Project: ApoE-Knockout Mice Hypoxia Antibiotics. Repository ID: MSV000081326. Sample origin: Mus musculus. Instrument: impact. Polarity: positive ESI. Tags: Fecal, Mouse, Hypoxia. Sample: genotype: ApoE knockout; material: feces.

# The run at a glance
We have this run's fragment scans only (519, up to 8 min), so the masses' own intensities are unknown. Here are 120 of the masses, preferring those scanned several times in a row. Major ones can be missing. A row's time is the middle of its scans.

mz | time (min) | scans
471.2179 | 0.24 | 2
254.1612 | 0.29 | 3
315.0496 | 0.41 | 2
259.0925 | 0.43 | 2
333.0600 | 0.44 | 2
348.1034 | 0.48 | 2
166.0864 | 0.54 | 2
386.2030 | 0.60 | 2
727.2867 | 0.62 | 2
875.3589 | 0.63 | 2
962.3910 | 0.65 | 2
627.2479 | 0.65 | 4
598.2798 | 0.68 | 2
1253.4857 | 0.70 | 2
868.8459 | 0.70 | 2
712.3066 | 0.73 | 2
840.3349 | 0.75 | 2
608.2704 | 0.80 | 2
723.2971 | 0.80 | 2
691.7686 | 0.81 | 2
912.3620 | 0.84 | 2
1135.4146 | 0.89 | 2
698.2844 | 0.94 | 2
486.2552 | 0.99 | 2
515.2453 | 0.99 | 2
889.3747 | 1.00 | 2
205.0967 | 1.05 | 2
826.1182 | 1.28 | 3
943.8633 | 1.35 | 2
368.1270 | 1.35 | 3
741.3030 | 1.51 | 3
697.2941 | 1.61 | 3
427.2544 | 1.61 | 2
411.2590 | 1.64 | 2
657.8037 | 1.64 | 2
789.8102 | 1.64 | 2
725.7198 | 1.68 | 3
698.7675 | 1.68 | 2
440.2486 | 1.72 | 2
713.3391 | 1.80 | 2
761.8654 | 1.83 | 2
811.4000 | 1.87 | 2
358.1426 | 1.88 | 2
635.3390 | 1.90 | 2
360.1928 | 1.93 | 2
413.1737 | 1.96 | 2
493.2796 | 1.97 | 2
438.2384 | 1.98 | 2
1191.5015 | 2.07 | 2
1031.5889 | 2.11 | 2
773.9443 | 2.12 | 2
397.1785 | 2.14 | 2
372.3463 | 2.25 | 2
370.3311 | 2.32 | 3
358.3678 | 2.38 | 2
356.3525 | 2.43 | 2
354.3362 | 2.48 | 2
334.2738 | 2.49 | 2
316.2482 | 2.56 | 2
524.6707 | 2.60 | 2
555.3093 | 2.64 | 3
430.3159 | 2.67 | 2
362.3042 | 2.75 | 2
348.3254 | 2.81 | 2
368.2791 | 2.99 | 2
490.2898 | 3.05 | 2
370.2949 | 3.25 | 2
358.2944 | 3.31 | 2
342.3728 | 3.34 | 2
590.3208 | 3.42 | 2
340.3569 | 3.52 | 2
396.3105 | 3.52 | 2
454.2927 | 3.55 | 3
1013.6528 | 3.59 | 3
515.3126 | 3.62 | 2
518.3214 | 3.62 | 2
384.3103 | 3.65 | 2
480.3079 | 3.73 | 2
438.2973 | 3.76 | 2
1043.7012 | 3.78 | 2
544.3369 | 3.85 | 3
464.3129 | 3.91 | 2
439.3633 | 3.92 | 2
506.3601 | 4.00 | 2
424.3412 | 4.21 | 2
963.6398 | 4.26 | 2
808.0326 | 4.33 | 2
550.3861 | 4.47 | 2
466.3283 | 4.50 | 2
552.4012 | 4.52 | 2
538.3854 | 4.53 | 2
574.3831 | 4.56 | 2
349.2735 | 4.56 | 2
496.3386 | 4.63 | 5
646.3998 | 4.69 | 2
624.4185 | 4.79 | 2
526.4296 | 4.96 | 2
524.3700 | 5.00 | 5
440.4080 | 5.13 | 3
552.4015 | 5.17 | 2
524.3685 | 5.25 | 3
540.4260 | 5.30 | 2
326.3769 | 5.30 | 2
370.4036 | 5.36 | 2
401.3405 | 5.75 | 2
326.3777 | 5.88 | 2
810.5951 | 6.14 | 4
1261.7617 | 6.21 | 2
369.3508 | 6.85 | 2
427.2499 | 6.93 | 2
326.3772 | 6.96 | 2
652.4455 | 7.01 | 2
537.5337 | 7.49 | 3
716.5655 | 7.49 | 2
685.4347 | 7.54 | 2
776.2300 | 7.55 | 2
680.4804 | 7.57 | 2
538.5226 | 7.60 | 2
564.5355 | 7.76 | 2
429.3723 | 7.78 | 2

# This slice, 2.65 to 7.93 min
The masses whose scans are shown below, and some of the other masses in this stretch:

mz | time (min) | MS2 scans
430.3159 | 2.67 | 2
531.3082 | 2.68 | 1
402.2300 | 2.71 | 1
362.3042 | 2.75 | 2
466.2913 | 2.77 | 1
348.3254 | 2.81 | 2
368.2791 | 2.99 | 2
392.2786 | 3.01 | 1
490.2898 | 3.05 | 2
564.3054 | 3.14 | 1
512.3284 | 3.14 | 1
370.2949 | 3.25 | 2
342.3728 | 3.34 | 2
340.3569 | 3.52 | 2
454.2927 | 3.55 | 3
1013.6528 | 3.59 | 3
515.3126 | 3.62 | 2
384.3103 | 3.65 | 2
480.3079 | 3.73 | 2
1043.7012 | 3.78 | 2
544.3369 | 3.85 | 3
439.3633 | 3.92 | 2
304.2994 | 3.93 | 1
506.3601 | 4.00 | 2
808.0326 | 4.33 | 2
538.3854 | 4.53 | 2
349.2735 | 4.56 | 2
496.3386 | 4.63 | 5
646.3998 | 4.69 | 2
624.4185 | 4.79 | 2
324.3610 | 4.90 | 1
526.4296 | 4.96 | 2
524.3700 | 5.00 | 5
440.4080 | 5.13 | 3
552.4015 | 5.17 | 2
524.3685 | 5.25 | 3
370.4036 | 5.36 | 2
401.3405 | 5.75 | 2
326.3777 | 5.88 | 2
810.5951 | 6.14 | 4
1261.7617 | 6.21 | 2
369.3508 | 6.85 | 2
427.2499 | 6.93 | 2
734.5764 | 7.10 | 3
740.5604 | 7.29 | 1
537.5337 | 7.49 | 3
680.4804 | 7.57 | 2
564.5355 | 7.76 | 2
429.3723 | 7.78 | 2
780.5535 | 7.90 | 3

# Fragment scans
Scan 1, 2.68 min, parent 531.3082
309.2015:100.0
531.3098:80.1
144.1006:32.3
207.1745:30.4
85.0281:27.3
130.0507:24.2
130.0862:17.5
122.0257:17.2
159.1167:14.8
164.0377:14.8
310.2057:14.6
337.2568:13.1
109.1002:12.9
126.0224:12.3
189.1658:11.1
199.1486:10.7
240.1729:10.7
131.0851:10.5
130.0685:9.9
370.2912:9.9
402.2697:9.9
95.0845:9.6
Ion formula probably C27H48O8P+. This scan alone may not settle the call.

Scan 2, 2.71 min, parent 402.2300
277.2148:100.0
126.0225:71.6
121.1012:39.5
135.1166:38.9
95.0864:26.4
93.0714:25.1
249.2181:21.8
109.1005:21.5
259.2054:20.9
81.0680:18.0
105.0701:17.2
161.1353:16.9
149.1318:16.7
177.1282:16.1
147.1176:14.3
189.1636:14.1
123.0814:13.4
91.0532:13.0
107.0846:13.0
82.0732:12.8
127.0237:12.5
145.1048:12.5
Tentatively the lipid FA 18:3;O amide of taurine (C20H35NO5S, [M+H]+).
Fragment ions: 91.0532 = C7H7+; 105.0701 = C8H9+; 107.0846 = C8H11+; 109.1005 = C8H13+; 121.1012 = C9H13+; 126.0225 = C2H8NO3S+; 135.1166 = C10H15+; 145.1048 = C8H17S+; 149.1318 = C11H17+; 161.1353 = C9H21S+; 189.1636 = C14H21+; 259.2054 = C18H27O+; 277.2148 = C18H29O2+

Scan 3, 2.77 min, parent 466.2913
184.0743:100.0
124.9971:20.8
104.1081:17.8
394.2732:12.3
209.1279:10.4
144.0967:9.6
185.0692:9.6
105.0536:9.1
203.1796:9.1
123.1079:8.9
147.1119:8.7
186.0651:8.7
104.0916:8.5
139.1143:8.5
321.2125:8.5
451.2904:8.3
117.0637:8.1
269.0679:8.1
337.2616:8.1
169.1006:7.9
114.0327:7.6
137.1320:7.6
LPC 14:1, C22H44NO7P, [M+H]+; lysophosphatidylcholine by its class-specific fragments.
Fragment ions: 105.0536 = C4H9O3+; 137.1320 = C10H17+; 169.1006 = C13H13+; 203.1796 = C15H23+; 394.2732 = C19H41NO5P+

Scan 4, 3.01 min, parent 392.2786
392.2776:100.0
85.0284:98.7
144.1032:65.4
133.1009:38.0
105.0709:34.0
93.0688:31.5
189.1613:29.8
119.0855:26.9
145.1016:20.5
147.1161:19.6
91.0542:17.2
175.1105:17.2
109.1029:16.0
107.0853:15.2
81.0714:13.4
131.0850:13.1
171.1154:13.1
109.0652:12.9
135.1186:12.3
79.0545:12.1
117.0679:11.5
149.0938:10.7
Ion formula C23H38NO4+; adduct and structure open.
Fragment ions: 79.0545 = C6H7+; 85.0284 = C4H5O2+; 91.0542 = C7H7+; 93.0688 = C7H9+; 107.0853 = C8H11+; 109.0652 = C7H9O+; 119.0855 = C9H11+; 131.0850 = C10H11+; 133.1009 = C10H13+; 145.1016 = C11H13+; 147.1161 = C11H15+; 171.1154 = C13H15+; 175.1105 = C12H15O+; 392.2776 = C23H38NO4+ (precursor)

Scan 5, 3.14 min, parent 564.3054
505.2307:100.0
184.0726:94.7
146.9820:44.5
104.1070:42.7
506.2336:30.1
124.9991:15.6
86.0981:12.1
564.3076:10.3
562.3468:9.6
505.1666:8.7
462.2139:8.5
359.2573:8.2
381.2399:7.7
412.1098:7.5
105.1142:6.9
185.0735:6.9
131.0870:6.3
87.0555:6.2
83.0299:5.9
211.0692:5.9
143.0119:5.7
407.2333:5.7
Ion formula C28H48NNaO7P+; adduct and structure open. Likely class: Glycerophospholipids.
Fragment ions: 104.1070 = C5H14NO+; 146.9820 = C2H5NaO4P+; 359.2573 = C23H35O3+; 505.2307 = C25H39NaO7P+; 564.3076 = C28H48NNaO7P+ (precursor)

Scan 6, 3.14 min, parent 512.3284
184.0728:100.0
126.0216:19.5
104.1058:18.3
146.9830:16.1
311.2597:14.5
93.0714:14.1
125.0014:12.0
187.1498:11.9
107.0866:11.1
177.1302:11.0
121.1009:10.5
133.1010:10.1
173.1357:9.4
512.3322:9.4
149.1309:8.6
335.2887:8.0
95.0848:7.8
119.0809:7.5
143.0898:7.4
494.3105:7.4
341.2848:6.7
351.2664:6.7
Small ions: 133.1010 C10H13+, 121.1009 C9H13+, 119.0809 C4H11N2O2+, 95.0848 C7H11+.

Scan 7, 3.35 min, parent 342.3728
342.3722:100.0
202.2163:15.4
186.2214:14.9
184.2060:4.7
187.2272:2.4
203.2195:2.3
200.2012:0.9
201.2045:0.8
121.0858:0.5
C22H48NO+; most likely C22H48NO as [M]+. No structure assigned.
Fragment ions: 184.2060 = C12H26N+; 186.2214 = C12H28N+; 200.2012 = C12H26NO+; 202.2163 = C12H28NO+; 342.3722 = C22H48NO+ (precursor)
Structure candidates for C22H48NO [M]+, most likely first: CCCCCCCCCC[N+](C)(C)CCCCCCCCCCO (in silico) (0.21); other (0.79)

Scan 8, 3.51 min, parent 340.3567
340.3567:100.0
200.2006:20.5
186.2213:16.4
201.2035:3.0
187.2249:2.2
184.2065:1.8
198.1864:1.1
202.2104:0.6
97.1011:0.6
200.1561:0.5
C22H46NO+; most likely C22H46NO as [M]+. No structure assigned.
Fragment ions: 184.2065 = C12H26N+; 186.2213 = C12H28N+; 200.2006 = C12H26NO+; 340.3567 = C22H46NO+ (precursor)
Structure candidates for C22H46NO [M]+, most likely first: CCCCCCCCCC[N+](C)(C)CCCCCCCCC(C)=O (in silico) (0.21); other (0.79)

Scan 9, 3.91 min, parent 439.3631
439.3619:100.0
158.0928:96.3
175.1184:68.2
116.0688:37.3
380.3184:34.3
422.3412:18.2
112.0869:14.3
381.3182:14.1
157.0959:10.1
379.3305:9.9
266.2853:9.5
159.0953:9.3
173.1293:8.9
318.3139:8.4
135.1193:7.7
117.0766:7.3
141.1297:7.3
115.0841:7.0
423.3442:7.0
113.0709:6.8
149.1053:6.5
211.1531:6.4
C24H47N4O3+; most likely C24H46N4O3 as [M+H]+. No structure assigned.
Fragment ions: 112.0869 = C5H10N3+; 113.0709 = C5H9N2O+; 157.0959 = C7H13N2O2+; 158.0928 = C6H12N3O2+; 175.1184 = C6H15N4O2+; 266.2853 = C18H36N+; 318.3139 = C22H40N+; 379.3305 = C23H43N2O2+; 439.3619 = C24H47N4O3+ (precursor)

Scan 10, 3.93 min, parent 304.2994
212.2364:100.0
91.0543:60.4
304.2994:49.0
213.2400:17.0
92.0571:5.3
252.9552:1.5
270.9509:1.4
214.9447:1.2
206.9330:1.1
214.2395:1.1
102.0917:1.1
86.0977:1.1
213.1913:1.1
Benzododecinium, CCCCCCCCCCCC[N+](C)(C)Cc1ccccc1 or a close isomer (C21H38N, [M]+). Likely class: Benzene and substituted derivatives.
Fragment ions: 91.0543 = C7H7+; 212.2364 = C14H30N+; 304.2994 = C21H38N+ (precursor)

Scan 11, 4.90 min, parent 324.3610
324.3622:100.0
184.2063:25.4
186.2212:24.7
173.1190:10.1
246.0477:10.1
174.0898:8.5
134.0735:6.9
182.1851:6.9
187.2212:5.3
Ion formula probably C22H46N+.
Fragment ions: 184.2063 = C12H26N+; 186.2212 = C12H28N+; 324.3622 = C22H46N+ (precursor)

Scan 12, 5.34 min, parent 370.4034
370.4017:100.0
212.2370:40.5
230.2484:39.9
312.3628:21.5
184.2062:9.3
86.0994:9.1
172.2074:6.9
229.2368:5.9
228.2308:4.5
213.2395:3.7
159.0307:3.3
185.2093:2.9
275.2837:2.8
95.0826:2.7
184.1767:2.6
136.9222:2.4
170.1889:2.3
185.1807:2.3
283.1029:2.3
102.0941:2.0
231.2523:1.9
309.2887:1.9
C24H52NO+; most likely C24H52NO as [M]+. No structure assigned. Likely class: Organonitrogen compounds.
Fragment ions: 184.2062 = C12H26N+; 212.2370 = C14H30N+; 228.2308 = C14H30NO+; 230.2484 = C14H32NO+; 312.3628 = C21H46N+; 370.4017 = C24H52NO+ (precursor)
Structure candidates for C24H52NO [M]+, most likely first: CCCCCCCCCC[N+](C)(CCCCCCCCCC)CC(C)O (in silico) (0.20); didecyl-(3-hydroxypropyl)-methylazanium, CCCCCCCCCC[N+](C)(CCCO)CCCCCCCCCC (0.11); other (0.69)

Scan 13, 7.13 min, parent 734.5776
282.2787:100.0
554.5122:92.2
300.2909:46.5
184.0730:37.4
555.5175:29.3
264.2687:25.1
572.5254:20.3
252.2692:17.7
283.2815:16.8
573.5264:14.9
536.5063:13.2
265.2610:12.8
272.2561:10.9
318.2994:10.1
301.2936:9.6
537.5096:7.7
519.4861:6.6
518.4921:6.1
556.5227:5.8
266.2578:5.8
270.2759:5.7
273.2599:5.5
Level 4: C40H79NO10 | [M+H]+.
Fragment ions: 252.2692 = C17H34N+; 264.2687 = C18H34N+; 282.2787 = C18H36NO+; 300.2909 = C18H38NO2+; 318.2994 = C18H40NO3+; 554.5122 = C34H68NO4+; 572.5254 = C34H70NO5+; 573.5264 = C38H69O3+

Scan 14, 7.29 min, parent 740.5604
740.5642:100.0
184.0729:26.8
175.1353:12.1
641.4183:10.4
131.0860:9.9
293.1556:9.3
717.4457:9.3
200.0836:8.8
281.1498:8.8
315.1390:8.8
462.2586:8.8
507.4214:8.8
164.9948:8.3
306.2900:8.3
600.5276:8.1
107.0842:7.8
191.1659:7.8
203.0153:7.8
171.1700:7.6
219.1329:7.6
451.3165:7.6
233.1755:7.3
Level 3: PC O-34:4 | C42H78NO7P | [M+H]+.
Fragment ions: 131.0860 = C10H11+; 164.9948 = C4H6O5P+; 175.1353 = C12H17N+•; 184.0729 = C5H15NO4P+; 191.1659 = C13H21N+•; 233.1755 = C12H25O4+; 281.1498 = C12H26O5P+; 451.3165 = C23H48O6P+; 462.2586 = C22H41NO7P+; 740.5642 = C42H79NO7P+ (precursor)

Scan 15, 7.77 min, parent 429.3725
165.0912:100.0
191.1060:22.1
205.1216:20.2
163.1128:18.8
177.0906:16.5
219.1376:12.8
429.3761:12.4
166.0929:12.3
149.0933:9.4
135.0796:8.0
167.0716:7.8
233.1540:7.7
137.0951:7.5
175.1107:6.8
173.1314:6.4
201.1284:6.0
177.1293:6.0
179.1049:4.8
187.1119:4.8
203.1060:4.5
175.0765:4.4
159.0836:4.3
Ion formula C29H49O2+; adduct and structure open. Likely class: Prenol lipids.
Fragment ions: 135.0796 = C9H11O+; 137.0951 = C9H13O+; 165.0912 = C10H13O2+; 173.1314 = C13H17+; 175.1107 = C12H15O+; 177.0906 = C11H13O2+; 187.1119 = C13H15O+; 191.1060 = C12H15O2+; 203.1060 = C13H15O2+; 205.1216 = C13H17O2+; 219.1376 = C14H19O2+; 233.1540 = C15H21O2+; 429.3761 = C29H49O2+ (precursor)
Structure candidates, most likely first: Cc1c(C)c2c(c(C)c1O)C=CC(C)(CCCC(C)CCCC(C)CCCC(C)C)O2 as [M+H]+ (0.12); Tocopherylquinone, CC1=C(C)C(=O)C(CCC(C)(O)CCCC(C)CCCC(C)CCCC(C)C)=C(C)C1=O as [M+H-H2O]+ (0.09); Cc1c(C)c2c(c(C)c1O)CCC(C)(CCCC(C)CCCC(C)CCCC(C)(C)O)O2 as [M+H-H2O]+ (0.04); 13-hydroxy-alpha-tocopherol, Cc1c(C)c2c(c(C)c1O)CCC(C)(CCCC(C)CCCC(C)CCCC(C)CO)O2 as [M+H-H2O]+ (0.03); other (0.72)

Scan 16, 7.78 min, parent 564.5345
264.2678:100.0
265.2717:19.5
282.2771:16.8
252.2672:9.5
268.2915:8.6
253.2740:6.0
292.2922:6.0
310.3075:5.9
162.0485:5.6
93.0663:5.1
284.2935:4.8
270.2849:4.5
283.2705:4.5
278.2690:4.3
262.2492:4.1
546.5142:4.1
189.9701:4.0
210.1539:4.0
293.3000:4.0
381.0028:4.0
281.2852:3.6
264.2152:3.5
Cer 18:1;O2/18:1, C36H69NO3, [M+H]+; ceramide by its class-specific fragments.
Fragment ions: 252.2672 = C17H34N+; 264.2678 = C18H34N+; 282.2771 = C18H36NO+; 284.2935 = C18H38NO+

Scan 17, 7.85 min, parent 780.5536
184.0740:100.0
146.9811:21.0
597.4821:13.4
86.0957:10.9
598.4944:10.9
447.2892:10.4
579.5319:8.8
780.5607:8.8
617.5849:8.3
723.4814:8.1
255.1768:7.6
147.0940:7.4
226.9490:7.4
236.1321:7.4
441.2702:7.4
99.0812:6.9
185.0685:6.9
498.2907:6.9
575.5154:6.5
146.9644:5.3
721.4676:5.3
C44H79NO8P+; most likely C44H78NO8P as [M+H]+. No structure assigned.
Fragment ions: 86.0957 = C5H12N+; 99.0812 = C6H11O+; 184.0740 = C5H15NO4P+; 447.2892 = C26H42NO3P+•; 579.5319 = C37H71O4+; 597.4821 = C32H70O7P+; 617.5849 = C41H77O3+; 780.5607 = C44H79NO8P+ (precursor)

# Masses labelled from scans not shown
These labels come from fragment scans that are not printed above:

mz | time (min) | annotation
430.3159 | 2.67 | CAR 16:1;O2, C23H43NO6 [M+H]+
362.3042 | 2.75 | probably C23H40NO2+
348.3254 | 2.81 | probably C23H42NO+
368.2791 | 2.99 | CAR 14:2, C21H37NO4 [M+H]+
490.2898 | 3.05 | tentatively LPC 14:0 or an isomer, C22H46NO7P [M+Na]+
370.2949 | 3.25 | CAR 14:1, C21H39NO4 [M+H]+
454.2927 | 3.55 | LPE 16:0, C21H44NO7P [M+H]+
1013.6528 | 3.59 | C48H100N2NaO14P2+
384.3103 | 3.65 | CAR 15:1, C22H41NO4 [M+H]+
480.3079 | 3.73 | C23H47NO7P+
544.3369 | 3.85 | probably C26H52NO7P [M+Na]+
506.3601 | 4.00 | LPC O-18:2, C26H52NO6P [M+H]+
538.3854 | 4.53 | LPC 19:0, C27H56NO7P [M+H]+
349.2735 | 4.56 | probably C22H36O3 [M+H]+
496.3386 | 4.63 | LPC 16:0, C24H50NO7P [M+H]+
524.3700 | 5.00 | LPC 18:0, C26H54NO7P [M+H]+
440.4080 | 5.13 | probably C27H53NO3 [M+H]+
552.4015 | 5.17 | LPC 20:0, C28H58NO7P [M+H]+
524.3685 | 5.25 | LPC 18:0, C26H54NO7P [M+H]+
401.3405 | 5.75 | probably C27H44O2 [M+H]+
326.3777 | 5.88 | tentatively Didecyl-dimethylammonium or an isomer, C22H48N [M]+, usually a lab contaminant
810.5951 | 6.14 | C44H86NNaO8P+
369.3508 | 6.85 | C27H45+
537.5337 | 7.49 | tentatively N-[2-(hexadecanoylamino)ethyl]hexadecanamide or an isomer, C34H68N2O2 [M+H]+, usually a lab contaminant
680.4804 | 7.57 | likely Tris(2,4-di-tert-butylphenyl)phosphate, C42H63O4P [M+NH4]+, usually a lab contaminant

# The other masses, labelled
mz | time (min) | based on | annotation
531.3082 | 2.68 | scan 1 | tentatively C27H48O8P+
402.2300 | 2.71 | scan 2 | tentatively FA 18:3;O amide of taurine, C20H35NO5S [M+H]+
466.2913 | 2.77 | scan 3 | LPC 14:1, C22H44NO7P [M+H]+
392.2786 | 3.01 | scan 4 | C23H38NO4+
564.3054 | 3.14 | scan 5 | C28H48NNaO7P+
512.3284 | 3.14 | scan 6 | no label
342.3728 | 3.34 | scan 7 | probably C22H48NO [M]+
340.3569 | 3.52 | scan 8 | probably C22H46NO [M]+
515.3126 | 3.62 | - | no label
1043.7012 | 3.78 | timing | probably [2M+H]+ of the molecule that gives 544.3369 (C26H52NO7P)
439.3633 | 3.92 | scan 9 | probably C24H46N4O3 [M+H]+
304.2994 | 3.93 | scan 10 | Benzododecinium or an isomer, C21H38N [M]+, usually a lab contaminant
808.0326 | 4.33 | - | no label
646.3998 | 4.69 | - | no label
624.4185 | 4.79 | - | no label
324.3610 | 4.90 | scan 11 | tentatively C22H46N+
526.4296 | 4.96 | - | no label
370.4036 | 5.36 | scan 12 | probably C24H52NO [M]+
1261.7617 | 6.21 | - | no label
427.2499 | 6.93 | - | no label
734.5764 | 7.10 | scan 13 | probably C40H79NO10 [M+H]+
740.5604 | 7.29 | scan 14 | PC O-34:4, C42H78NO7P [M+H]+
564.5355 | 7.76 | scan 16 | Cer 18:1;O2/18:1, C36H69NO3 [M+H]+
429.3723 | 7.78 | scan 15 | C29H49O2+
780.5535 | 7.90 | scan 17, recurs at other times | probably C44H78NO8P [M+H]+ (perhaps background, or a peak's tail)

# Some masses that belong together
- At 3.85 min, 2 masses probably come from one molecule, C26H52NO7P: 544.3369 [M+Na]+ and 1043.7012 [2M+H]+.